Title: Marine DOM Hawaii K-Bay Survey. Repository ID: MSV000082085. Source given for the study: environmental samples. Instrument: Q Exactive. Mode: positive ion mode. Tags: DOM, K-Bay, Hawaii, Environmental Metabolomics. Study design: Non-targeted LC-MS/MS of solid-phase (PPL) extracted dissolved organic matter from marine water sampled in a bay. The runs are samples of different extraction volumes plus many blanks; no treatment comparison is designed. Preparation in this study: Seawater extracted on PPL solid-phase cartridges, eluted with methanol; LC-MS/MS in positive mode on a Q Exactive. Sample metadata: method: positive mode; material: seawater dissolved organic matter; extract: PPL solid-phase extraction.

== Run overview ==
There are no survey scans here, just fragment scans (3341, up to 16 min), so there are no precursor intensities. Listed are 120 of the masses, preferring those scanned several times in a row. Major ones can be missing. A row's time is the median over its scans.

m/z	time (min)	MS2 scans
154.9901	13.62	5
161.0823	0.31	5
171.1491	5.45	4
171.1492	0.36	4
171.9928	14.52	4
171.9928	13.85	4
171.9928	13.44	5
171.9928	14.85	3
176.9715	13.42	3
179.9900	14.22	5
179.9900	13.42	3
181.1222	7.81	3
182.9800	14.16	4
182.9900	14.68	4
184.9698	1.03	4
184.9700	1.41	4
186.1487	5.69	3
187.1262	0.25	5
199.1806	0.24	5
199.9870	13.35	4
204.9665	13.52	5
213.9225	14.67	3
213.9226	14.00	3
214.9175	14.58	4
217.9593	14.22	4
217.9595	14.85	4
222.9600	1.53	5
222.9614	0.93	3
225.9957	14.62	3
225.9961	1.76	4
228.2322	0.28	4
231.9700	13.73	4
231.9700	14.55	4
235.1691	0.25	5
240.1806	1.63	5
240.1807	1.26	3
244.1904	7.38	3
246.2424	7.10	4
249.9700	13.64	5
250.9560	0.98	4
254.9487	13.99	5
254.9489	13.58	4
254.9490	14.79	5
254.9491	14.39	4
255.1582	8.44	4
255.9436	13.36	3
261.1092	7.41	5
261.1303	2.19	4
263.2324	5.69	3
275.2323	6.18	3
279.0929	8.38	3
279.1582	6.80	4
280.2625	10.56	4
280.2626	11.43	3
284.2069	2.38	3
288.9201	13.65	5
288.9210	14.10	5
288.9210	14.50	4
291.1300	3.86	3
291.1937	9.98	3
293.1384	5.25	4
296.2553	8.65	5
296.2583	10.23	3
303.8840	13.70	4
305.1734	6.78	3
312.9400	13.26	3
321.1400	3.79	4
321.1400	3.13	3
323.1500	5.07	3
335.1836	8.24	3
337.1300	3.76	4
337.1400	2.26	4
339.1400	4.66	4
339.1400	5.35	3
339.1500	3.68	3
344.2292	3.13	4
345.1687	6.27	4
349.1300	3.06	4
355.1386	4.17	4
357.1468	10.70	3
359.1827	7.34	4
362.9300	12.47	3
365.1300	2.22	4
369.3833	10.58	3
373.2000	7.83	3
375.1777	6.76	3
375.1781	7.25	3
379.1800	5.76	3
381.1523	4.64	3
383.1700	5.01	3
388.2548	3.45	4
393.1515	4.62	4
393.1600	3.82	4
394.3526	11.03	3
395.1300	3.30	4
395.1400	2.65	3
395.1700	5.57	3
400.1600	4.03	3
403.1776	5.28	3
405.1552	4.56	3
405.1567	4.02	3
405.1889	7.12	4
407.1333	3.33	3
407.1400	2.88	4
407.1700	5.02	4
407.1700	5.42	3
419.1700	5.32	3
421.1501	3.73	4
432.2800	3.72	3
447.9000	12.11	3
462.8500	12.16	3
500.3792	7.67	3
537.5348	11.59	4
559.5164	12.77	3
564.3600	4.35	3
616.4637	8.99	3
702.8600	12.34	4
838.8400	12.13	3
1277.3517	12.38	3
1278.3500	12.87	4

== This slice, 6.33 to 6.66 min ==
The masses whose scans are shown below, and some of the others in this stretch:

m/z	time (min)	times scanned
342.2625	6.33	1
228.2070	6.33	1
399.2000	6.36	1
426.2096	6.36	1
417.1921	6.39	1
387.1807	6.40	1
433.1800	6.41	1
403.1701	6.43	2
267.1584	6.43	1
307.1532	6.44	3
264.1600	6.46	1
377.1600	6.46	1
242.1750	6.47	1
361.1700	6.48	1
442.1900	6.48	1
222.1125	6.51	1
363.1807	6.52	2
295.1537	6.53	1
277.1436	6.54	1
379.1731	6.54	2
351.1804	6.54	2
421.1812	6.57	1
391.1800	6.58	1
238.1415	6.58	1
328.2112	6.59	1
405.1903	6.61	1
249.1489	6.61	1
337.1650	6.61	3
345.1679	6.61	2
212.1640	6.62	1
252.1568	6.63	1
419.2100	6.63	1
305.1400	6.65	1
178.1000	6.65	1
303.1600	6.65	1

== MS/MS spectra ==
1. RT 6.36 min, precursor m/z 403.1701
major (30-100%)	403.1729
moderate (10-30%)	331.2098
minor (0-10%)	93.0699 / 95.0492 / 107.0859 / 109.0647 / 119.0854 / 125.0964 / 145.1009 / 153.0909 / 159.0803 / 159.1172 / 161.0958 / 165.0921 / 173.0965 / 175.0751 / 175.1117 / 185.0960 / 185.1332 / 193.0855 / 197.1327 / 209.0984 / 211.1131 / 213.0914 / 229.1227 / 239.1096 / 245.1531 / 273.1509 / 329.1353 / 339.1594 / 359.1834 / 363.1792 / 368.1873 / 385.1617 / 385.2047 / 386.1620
Ion formula probably C20H28NaO7+. A better scan would help confirm this.
Peaks:
- 403.1729 precursor
- 385.1617 C20H26NaO6+ loss of H2O
- 359.1834 C19H28NaO5+ loss of CO2
- 329.1353 C17H22NaO5+ loss of C3H6O2
- 245.1531 C16H21O2+ loss of C4H7NaO5
- 229.1227 C15H17O2+ loss of C5H11NaO5
- 213.0914 C14H13O2+
- 211.1131 C15H15O+
- 197.1327 C15H17+
- 193.0855 C11H13O3+
- 185.1332 C14H17+
- 185.0960 C13H13O+
- 175.1117 C12H15O+
- 175.0751 C11H11O2+
- 173.0965 C12H13O+
- 165.0921 C10H13O2+
- 161.0958 C11H13O+
- 159.1172 C12H15+
- 159.0803 C11H11O+
- 153.0909 C9H13O2+
- 145.1009 C11H13+
- 125.0964 C8H13O+
- 119.0854 C9H11+
- 109.0647 C7H9O+
- 107.0859 C8H11+
- 95.0492 C6H7O+
- 93.0699 C7H9+

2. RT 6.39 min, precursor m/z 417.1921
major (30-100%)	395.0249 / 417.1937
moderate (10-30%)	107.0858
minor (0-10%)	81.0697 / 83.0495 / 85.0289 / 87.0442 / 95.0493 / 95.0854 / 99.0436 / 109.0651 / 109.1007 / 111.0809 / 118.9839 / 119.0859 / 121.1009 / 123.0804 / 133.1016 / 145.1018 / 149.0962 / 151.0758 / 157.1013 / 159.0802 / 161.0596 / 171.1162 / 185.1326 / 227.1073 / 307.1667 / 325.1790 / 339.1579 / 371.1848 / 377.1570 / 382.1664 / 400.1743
Ion formula probably C23H29O7+. A better scan would help confirm this.
Peaks:
- 417.1937 precursor
- 371.1848 C22H27O5+ loss of CH2O2
- 339.1579 C21H23O4+ loss of C2H6O3
- 325.1790 C21H25O3+ loss of C2H4O4
- 227.1073 C15H15O2+ loss of C8H14O5
- 185.1326 C14H17+
- 171.1162 C13H15+
- 161.0596 C10H9O2+
- 159.0802 C11H11O+
- 157.1013 C12H13+
- 151.0758 C9H11O2+
- 149.0962 C10H13O+
- 145.1018 C11H13+
- 133.1016 C10H13+
- 123.0804 C8H11O+
- 121.1009 C9H13+
- 119.0859 C9H11+
- 111.0809 C7H11O+
- 109.1007 C8H13+
- 109.0651 C7H9O+
- 107.0858 C8H11+
- 99.0436 C5H7O2+
- 95.0854 C7H11+
- 95.0493 C6H7O+
- 87.0442 C4H7O2+
- 85.0289 C4H5O2+
- 83.0495 C5H7O+
- 81.0697 C6H9+

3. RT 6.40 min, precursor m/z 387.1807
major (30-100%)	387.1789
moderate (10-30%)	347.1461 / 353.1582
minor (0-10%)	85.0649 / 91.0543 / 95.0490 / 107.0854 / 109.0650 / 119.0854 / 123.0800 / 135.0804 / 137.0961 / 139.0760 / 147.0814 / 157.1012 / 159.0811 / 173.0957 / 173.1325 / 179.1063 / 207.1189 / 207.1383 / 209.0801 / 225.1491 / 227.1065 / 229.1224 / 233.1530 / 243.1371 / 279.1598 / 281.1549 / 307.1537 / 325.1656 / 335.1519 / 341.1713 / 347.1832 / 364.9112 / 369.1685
C22H27O6+; most likely C22H26O6 as [M+H]+. No structure assigned.
Peaks:
- 387.1789 precursor
- 369.1685 C22H25O5+ loss of H2O
- 307.1537 C17H23O5+ loss of C5H4O
- 281.1549 C19H21O2+ loss of C3H6O4
- 279.1598 C16H23O4+ loss of C6H4O2
- 243.1371 C16H19O2+ loss of C6H8O4
- 233.1530 C15H21O2+ loss of C7H6O4
- 229.1224 C15H17O2+ loss of C7H10O4
- 227.1065 C15H15O2+ loss of C7H12O4
- 225.1491 C13H21O3+ loss of C9H6O3
- 209.0801 C11H13O4+ loss of C11H14O2
- 207.1383 C13H19O2+ loss of C9H8O4
- 179.1063 C11H15O2+
- 173.1325 C13H17+
- 173.0957 C12H13O+
- 159.0811 C11H11O+
- 157.1012 C12H13+
- 147.0814 C10H11O+
- 139.0760 C8H11O2+
- 137.0961 C9H13O+
- 135.0804 C9H11O+
- 123.0800 C8H11O+
- 119.0854 C9H11+
- 109.0650 C7H9O+
- 107.0854 C8H11+
- 95.0490 C6H7O+
- 91.0543 C7H7+
- 85.0649 C5H9O+

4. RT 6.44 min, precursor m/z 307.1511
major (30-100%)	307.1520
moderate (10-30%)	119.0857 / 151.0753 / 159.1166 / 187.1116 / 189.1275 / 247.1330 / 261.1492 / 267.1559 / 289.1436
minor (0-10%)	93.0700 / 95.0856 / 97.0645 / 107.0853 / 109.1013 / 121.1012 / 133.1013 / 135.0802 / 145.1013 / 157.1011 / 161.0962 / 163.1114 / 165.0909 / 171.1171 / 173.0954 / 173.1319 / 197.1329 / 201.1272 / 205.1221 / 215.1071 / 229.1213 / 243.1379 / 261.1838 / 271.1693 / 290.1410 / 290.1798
Ion formula probably C15H24NaO5+.
Peaks:
- 307.1520 precursor
- 247.1330 C15H19O3+
- 215.1071 C14H15O2+
- 205.1221 C13H17O2+
- 201.1272 C14H17O+
- 189.1275 C13H17O+
- 187.1116 C13H15O+
- 173.1319 C13H17+
- 173.0954 C12H13O+
- 171.1171 C13H15+
- 165.0909 C10H13O2+ loss of C5H11NaO3
- 163.1114 C11H15O+ loss of C4H9NaO4
- 161.0962 C11H13O+
- 159.1166 C12H15+
- 157.1011 C12H13+
- 151.0753 C9H11O2+ loss of C6H13NaO3
- 145.1013 C11H13+
- 135.0802 C9H11O+ loss of C6H13NaO4
- 133.1013 C10H13+ loss of C5H11NaO5
- 121.1012 C9H13+ loss of C6H11NaO5
- 119.0857 C9H11+ loss of C6H13NaO5
- 109.1013 C8H13+ loss of C7H11NaO5
- 107.0853 C8H11+
- 97.0645 C6H9O+
- 95.0856 C7H11+
- 93.0700 C7H9+

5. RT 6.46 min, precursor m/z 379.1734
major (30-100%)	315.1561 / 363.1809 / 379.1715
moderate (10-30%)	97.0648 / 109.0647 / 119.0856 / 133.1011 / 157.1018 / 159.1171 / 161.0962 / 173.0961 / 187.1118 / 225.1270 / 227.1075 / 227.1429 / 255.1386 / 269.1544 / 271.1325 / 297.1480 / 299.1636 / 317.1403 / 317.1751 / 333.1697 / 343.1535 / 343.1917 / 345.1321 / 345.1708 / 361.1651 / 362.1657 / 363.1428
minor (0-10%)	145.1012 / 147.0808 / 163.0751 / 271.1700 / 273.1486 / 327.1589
Probably not a sample metabolite as such: calcium adduct ion, CaC15H33NO5S+.

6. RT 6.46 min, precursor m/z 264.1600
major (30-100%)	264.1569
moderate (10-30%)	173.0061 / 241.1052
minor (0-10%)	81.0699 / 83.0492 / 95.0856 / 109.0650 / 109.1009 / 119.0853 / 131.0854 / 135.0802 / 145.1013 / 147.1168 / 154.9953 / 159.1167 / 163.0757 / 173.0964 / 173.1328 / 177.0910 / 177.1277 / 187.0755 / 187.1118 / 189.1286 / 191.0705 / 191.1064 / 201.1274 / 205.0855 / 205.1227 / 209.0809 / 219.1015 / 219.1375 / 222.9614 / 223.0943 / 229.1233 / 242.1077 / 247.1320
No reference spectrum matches. No confident formula. Neutral losses: H2O + NH3 to 229.1233. Low-mass fragments fit 173.1328 C13H17+, 159.1167 C12H15+, 147.1168 C11H15+, 145.1013 C11H13+, 131.0854 C10H11+, 119.0853 C9H11+, 109.1009 C8H13+, 95.0856 C7H11+, 81.0699 C6H9+.

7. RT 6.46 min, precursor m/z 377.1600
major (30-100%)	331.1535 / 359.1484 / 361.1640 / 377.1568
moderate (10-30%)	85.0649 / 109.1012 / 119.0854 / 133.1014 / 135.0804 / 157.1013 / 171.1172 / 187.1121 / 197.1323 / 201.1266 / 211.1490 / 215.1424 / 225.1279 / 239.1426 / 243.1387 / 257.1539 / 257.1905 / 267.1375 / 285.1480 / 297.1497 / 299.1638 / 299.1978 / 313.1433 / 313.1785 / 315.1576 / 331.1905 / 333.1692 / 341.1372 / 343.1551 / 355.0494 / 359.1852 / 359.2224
Ion formula C20H25O7+; adduct and structure open.
Peaks:
- 377.1568 precursor
- 359.1484 C20H23O6+ loss of H2O
- 341.1372 C20H21O5+ loss of 2 H2O
- 333.1692 C19H25O5+ loss of CO2
- 331.1535 C19H23O5+ loss of CH2O2
- 315.1576 C19H23O4+ loss of CH2O3
- 313.1433 C19H21O4+ loss of CH2O2 + H2O
- 299.1638 C19H23O3+ loss of CH2O4
- 297.1497 C19H21O3+ loss of CH4O4
- 285.1480 C18H21O3+ loss of C2H4O4
- 267.1375 C18H19O2+ loss of C2H6O5
- 257.1539 C17H21O2+ loss of C3H4O5
- 243.1387 C16H19O2+ loss of C4H6O5
- 239.1426 C17H19O+ loss of C3H6O6
- 225.1279 C16H17O+ loss of C4H8O6
- 215.1424 C15H19O+ loss of C5H6O6
- 211.1490 C16H19+ loss of C4H6O7
- 201.1266 C14H17O+ loss of C6H8O6
- 197.1323 C15H17+ loss of C5H8O7
- 187.1121 C13H15O+ loss of C7H10O6
- 171.1172 C13H15+
- 157.1013 C12H13+
- 135.0804 C9H11O+
- 133.1014 C10H13+
- 119.0854 C9H11+
- 109.1012 C8H13+
- 85.0649 C5H9O+

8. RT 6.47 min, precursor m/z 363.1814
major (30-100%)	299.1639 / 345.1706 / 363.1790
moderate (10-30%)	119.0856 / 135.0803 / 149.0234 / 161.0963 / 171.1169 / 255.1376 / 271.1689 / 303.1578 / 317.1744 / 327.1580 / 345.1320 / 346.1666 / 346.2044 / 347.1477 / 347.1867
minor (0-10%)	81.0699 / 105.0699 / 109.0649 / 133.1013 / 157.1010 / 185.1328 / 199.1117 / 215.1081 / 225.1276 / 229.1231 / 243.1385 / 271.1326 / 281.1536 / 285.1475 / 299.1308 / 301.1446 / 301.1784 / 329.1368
C20H27O6+; most likely C20H26O6 as [M+H]+. No structure assigned.
Peaks:
- 363.1790 precursor
- 347.1477 C19H23O6+ loss of CH4
- 345.1706 C20H25O5+ loss of H2O
- 329.1368 C19H21O5+
- 327.1580 C20H23O4+ loss of 2 H2O
- 317.1744 C19H25O4+ loss of CH2O2
- 303.1578 C18H23O4+ loss of C2H4O2
- 301.1784 C19H25O3+ loss of CH2O3
- 301.1446 C18H21O4+ loss of C2H6O2
- 299.1639 C19H23O3+ loss of CH2O2 + H2O
- 285.1475 C18H21O3+ loss of C2H6O3
- 281.1536 C19H21O2+
- 271.1689 C18H23O2+ loss of C2H4O4
- 271.1326 C17H19O3+ loss of C3H8O3
- 255.1376 C17H19O2+ loss of C3H8O4
- 243.1385 C16H19O2+ loss of C4H8O4
- 229.1231 C15H17O2+ loss of C5H10O4
- 225.1276 C16H17O+ loss of C4H10O5
- 215.1081 C14H15O2+ loss of C6H12O4
- 199.1117 C14H15O+ loss of C6H12O5
- 185.1328 C14H17+ loss of C6H10O6
- 171.1169 C13H15+ loss of C7H12O6
- 161.0963 C11H13O+
- 157.1010 C12H13+
- 149.0234 C8H5O3+
- 135.0803 C9H11O+
- 133.1013 C10H13+
- 119.0856 C9H11+
- 109.0649 C7H9O+
- 105.0699 C8H9+
- 81.0699 C6H9+

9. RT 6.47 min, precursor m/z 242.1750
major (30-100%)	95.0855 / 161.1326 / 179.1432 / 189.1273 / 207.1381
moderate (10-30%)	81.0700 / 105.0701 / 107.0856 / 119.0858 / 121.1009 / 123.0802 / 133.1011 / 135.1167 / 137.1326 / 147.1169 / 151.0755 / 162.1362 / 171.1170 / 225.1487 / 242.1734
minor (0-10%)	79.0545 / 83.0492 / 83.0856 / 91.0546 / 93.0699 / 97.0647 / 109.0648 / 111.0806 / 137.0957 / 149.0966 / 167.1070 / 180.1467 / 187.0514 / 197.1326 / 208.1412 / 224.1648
Ion formula C13H24NO3+; adduct and structure open.
Peaks:
- 242.1734 precursor
- 225.1487 C13H21O3+ loss of NH3
- 207.1381 C13H19O2+ loss of H2O + NH3
- 189.1273 C13H17O+ loss of 2 H2O + NH3
- 179.1432 C12H19O+ loss of CH5NO2
- 171.1170 C13H15+
- 167.1070 C10H15O2+ loss of C3H9NO
- 161.1326 C12H17+
- 149.0966 C10H13O+
- 147.1169 C11H15+
- 137.1326 C10H17+ loss of C3H7NO3
- 137.0957 C9H13O+ loss of C4H11NO2
- 135.1167 C10H15+ loss of C3H9NO3
- 133.1011 C10H13+
- 123.0802 C8H11O+ loss of C5H13NO2
- 121.1009 C9H13+ loss of C4H11NO3
- 119.0858 C9H11+
- 111.0806 C7H11O+ loss of C6H13NO2
- 109.0648 C7H9O+ loss of C6H15NO2
- 107.0856 C8H11+ loss of C5H13NO3
- 105.0701 C8H9+
- 97.0647 C6H9O+ loss of C7H15NO2
- 95.0855 C7H11+ loss of C6H13NO3
- 93.0699 C7H9+ loss of C6H15NO3
- 83.0492 C5H7O+ loss of C8H17NO2
- 81.0700 C6H9+ loss of C7H15NO3
- 79.0545 C6H7+ loss of C7H17NO3

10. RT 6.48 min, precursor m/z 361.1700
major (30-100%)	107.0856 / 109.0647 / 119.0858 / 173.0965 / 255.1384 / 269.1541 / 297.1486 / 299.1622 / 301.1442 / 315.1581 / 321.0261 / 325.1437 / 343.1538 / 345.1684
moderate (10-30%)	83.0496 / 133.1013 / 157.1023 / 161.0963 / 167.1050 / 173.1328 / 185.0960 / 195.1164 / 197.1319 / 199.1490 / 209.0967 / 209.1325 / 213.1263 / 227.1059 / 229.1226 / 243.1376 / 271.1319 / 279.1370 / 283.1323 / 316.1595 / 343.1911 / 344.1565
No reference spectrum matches. No confident formula. Low-mass fragments fit 173.1328 C13H17+, 157.1023 C12H13+, 133.1013 C10H13+, 119.0858 C9H11+, 107.0856 C8H11+, 83.0496 C5H7O+.

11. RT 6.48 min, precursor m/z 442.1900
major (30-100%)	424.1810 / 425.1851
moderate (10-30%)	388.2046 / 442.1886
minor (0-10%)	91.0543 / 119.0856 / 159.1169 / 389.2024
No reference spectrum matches. No confident formula. Neutral losses: H2O to 424.1810. Low-mass fragments fit 119.0856 C9H11+, 91.0543 C7H7+.

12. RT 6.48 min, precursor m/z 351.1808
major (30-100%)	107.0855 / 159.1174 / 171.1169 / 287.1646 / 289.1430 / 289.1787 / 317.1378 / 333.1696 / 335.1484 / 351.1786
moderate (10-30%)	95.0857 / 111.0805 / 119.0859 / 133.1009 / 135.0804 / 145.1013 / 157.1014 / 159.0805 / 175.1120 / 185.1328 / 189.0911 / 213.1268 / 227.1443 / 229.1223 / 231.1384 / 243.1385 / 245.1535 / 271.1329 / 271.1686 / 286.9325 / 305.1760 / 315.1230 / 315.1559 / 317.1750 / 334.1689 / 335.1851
C19H27O6+; most likely C19H26O6 as [M+H]+. No structure assigned.
Peaks:
- 351.1786 precursor
- 335.1484 C18H23O6+ loss of CH4
- 333.1696 C19H25O5+ loss of H2O
- 317.1378 C18H21O5+
- 305.1760 C18H25O4+ loss of CH2O2
- 289.1787 C18H25O3+ loss of CH2O3
- 289.1430 C17H21O4+ loss of C2H6O2
- 287.1646 C18H23O3+ loss of CH2O2 + H2O
- 271.1686 C18H23O2+ loss of CH4O4
- 271.1329 C17H19O3+
- 245.1535 C16H21O2+ loss of C3H6O4
- 243.1385 C16H19O2+ loss of C3H8O4
- 231.1384 C15H19O2+ loss of C4H8O4
- 229.1223 C15H17O2+ loss of C4H10O4
- 227.1443 C16H19O+ loss of C3H8O5
- 213.1268 C15H17O+ loss of C4H10O5
- 189.0911 C12H13O2+ loss of C7H14O4
- 185.1328 C14H17+ loss of C5H10O6
- 175.1120 C12H15O+ loss of C7H12O5
- 171.1169 C13H15+ loss of C6H12O6
- 159.1174 C12H15+ loss of C7H12O6
- 159.0805 C11H11O+ loss of C8H16O5
- 157.1014 C12H13+ loss of C7H14O6
- 145.1013 C11H13+
- 135.0804 C9H11O+
- 133.1009 C10H13+
- 119.0859 C9H11+
- 111.0805 C7H11O+
- 107.0855 C8H11+
- 95.0857 C7H11+

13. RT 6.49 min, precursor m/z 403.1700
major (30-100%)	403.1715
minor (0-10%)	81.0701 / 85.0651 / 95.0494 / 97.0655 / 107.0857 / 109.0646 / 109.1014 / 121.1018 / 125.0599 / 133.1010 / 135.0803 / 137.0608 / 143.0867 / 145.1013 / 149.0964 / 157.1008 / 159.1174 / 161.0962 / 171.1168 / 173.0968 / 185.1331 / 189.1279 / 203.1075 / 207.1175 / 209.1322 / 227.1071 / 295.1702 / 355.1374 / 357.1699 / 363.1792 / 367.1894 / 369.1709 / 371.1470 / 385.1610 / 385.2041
C20H28NaO7+; most likely C20H28O7 as [M+Na]+. No structure assigned. A better scan would help confirm this.
Chance of each structure for C20H28O7 [M+Na]+:
- 0.11 Chaparrin, CC1=CC(O)C(O)C2(C)C1CC1OC(=O)CC3C(C)C(O)C4(O)OCC13C42
- 0.89 something else
Peaks:
- 403.1715 precursor
- 385.1610 C20H26NaO6+ loss of H2O
- 371.1470 C19H24NaO6+ loss of CH4O
- 357.1699 C19H26NaO5+ loss of CH2O2
- 227.1071 C15H15O2+
- 209.1322 C16H17+
- 207.1175 C16H15+
- 203.1075 C13H15O2+
- 189.1279 C13H17O+
- 185.1331 C14H17+
- 173.0968 C12H13O+
- 171.1168 C13H15+
- 161.0962 C11H13O+
- 159.1174 C12H15+
- 157.1008 C12H13+
- 149.0964 C10H13O+
- 145.1013 C11H13+
- 143.0867 C11H11+
- 137.0608 C8H9O2+
- 135.0803 C9H11O+
- 133.1010 C10H13+
- 125.0599 C7H9O2+
- 121.1018 C9H13+
- 109.1014 C8H13+
- 109.0646 C7H9O+
- 107.0857 C8H11+
- 97.0655 C6H9O+
- 95.0494 C6H7O+
- 85.0651 C5H9O+
- 81.0701 C6H9+

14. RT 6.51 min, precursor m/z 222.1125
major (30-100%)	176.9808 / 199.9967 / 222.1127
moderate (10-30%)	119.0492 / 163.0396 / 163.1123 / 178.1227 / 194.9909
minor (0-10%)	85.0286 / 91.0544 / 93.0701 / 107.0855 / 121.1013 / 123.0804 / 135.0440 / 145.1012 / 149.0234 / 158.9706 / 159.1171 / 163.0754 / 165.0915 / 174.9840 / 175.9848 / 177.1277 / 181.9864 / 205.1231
Ion formula probably C12H16NO3+. A better scan would help confirm this. Some main peaks are unassigned, so the spectrum may be mixed.

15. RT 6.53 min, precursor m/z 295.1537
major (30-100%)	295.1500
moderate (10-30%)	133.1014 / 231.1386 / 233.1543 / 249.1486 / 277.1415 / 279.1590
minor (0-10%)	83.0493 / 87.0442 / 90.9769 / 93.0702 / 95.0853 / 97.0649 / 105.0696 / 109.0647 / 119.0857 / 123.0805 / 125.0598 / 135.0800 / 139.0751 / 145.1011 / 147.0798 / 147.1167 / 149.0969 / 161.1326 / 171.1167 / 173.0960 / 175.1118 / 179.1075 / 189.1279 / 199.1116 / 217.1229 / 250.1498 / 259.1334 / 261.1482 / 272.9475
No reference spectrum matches. No confident formula. Neutral losses: 2 H2O to 259.1334, CH2O2 to 249.1486, CH2O2 + H2O to 231.1386, C6H10O5 to 133.1014. Low-mass fragments fit 171.1167 C13H15+, 161.1326 C12H17+, 149.0969 C10H13O+, 147.1167 C11H15+, 145.1011 C11H13+, 133.1014 C10H13+, 119.0857 C9H11+, 105.0696 C8H9+, 95.0853 C7H11+, 93.0702 C7H9+, 87.0442 C4H7O2+.

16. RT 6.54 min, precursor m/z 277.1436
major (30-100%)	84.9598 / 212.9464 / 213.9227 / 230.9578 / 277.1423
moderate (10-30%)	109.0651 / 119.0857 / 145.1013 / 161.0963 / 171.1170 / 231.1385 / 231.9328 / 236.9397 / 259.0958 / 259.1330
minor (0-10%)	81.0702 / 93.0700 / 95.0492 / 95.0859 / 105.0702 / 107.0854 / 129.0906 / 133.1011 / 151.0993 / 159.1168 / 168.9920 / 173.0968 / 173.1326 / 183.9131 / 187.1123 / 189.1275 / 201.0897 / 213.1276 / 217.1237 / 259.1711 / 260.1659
Ion formula C16H21O4+; adduct and structure open. A better scan would help confirm this. Some main peaks are unassigned, so the spectrum may be mixed.

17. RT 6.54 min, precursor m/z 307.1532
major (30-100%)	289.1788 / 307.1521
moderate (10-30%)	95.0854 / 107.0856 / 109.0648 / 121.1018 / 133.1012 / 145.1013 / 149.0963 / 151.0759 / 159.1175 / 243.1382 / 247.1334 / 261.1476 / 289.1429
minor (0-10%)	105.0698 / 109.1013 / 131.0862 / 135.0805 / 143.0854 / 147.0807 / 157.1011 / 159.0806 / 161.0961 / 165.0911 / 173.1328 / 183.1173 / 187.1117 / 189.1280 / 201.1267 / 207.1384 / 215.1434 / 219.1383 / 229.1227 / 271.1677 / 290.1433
Ion formula C17H23O5+; adduct and structure open.
Peaks:
- 307.1521 precursor
- 289.1429 C17H21O4+ loss of H2O
- 261.1476 C16H21O3+ loss of CH2O2
- 247.1334 C15H19O3+ loss of C2H4O2
- 243.1382 C16H19O2+ loss of CH2O2 + H2O
- 229.1227 C15H17O2+ loss of C2H6O3
- 219.1383 C14H19O2+ loss of C3H4O3
- 215.1434 C15H19O+ loss of C2H4O4
- 207.1384 C13H19O2+ loss of C4H4O3
- 201.1267 C14H17O+ loss of C3H6O4
- 189.1280 C13H17O+ loss of C4H6O4
- 187.1117 C13H15O+ loss of C4H8O4
- 183.1173 C14H15+ loss of C3H8O5
- 173.1328 C13H17+ loss of C4H6O5
- 165.0911 C10H13O2+ loss of C7H10O3
- 161.0961 C11H13O+ loss of C6H10O4
- 159.1175 C12H15+ loss of C5H8O5
- 159.0806 C11H11O+ loss of C6H12O4
- 157.1011 C12H13+ loss of C5H10O5
- 151.0759 C9H11O2+ loss of C8H12O3
- 149.0963 C10H13O+ loss of C7H10O4
- 147.0807 C10H11O+ loss of C7H12O4
- 145.1013 C11H13+ loss of C6H10O5
- 143.0854 C11H11+ loss of C6H12O5
- 135.0805 C9H11O+ loss of C8H12O4
- 133.1012 C10H13+ loss of C7H10O5
- 131.0862 C10H11+ loss of C7H12O5
- 121.1018 C9H13+ loss of C8H10O5
- 109.1013 C8H13+ loss of C9H10O5
- 109.0648 C7H9O+ loss of C10H14O4
- 107.0856 C8H11+
- 105.0698 C8H9+
- 95.0854 C7H11+

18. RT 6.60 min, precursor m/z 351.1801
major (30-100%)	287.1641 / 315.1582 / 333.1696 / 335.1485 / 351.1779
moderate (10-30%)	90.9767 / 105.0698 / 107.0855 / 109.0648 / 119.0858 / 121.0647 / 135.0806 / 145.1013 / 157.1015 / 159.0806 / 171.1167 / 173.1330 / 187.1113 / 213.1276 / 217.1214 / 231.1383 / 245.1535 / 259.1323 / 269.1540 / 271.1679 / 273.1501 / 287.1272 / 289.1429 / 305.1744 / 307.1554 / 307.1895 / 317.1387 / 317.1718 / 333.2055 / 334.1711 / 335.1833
C19H27O6+; most likely C19H26O6 as [M+H]+. No structure assigned.
Peaks:
- 351.1779 precursor
- 335.1485 C18H23O6+ loss of CH4
- 333.1696 C19H25O5+ loss of H2O
- 317.1387 C18H21O5+
- 315.1582 C19H23O4+ loss of 2 H2O
- 307.1895 C18H27O4+ loss of CO2
- 307.1554 C17H23O5+ loss of C2H4O
- 305.1744 C18H25O4+ loss of CH2O2
- 289.1429 C17H21O4+ loss of C2H6O2
- 287.1641 C18H23O3+ loss of CH2O2 + H2O
- 287.1272 C17H19O4+
- 273.1501 C17H21O3+ loss of C2H6O3
- 271.1679 C18H23O2+ loss of CH4O4
- 269.1540 C18H21O2+
- 259.1323 C16H19O3+ loss of C3H8O3
- 245.1535 C16H21O2+ loss of C3H6O4
- 231.1383 C15H19O2+ loss of C4H8O4
- 217.1214 C14H17O2+ loss of C5H10O4
- 213.1276 C15H17O+ loss of C4H10O5
- 187.1113 C13H15O+ loss of C6H12O5
- 173.1330 C13H17+ loss of C6H10O6
- 171.1167 C13H15+ loss of C6H12O6
- 159.0806 C11H11O+ loss of C8H16O5
- 157.1015 C12H13+ loss of C7H14O6
- 145.1013 C11H13+
- 135.0806 C9H11O+
- 121.0647 C8H9O+
- 119.0858 C9H11+
- 109.0648 C7H9O+
- 107.0855 C8H11+
- 105.0698 C8H9+

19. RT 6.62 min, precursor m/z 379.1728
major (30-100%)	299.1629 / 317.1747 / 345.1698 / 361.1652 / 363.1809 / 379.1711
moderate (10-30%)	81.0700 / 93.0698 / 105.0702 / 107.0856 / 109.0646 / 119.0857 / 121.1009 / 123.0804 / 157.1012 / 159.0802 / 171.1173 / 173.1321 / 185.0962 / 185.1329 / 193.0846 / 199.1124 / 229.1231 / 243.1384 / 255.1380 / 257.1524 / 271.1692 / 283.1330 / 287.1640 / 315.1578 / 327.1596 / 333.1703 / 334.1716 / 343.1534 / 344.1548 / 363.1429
Probably not a sample metabolite as such: calcium adduct ion, CaC15H33NO5S+.

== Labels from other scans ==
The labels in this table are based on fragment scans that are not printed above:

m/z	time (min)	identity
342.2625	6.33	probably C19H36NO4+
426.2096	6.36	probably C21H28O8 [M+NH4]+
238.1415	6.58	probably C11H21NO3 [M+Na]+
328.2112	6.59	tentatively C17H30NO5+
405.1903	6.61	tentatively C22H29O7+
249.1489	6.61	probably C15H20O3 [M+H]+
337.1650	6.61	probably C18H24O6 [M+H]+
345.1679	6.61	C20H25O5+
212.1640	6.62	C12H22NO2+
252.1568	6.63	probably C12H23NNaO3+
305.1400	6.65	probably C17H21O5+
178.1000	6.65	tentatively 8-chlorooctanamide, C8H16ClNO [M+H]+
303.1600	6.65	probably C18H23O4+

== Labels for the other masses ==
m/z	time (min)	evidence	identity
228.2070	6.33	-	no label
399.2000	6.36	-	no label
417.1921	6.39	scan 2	tentatively C23H29O7+
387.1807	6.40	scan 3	probably C22H26O6 [M+H]+
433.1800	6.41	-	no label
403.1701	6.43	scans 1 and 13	probably C20H28O7 [M+Na]+
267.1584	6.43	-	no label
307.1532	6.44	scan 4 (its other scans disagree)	tentatively C15H24NaO5+
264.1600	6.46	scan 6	no label
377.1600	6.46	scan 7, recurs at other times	C20H25O7+ (perhaps background, or a peak's tail)
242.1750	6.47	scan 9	C13H24NO3+
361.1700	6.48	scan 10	no label
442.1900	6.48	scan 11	no label
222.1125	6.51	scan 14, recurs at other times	tentatively C12H16NO3+ (the spectrum may be mixed) (perhaps background, or a peak's tail)
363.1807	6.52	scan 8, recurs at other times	probably C20H26O6 [M+H]+ (perhaps background, or a peak's tail)
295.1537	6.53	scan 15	no label
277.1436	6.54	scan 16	probably C16H21O4+ (the spectrum may be mixed)
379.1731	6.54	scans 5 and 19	probably a calcium adduct ion
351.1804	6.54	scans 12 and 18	probably C19H26O6 [M+H]+
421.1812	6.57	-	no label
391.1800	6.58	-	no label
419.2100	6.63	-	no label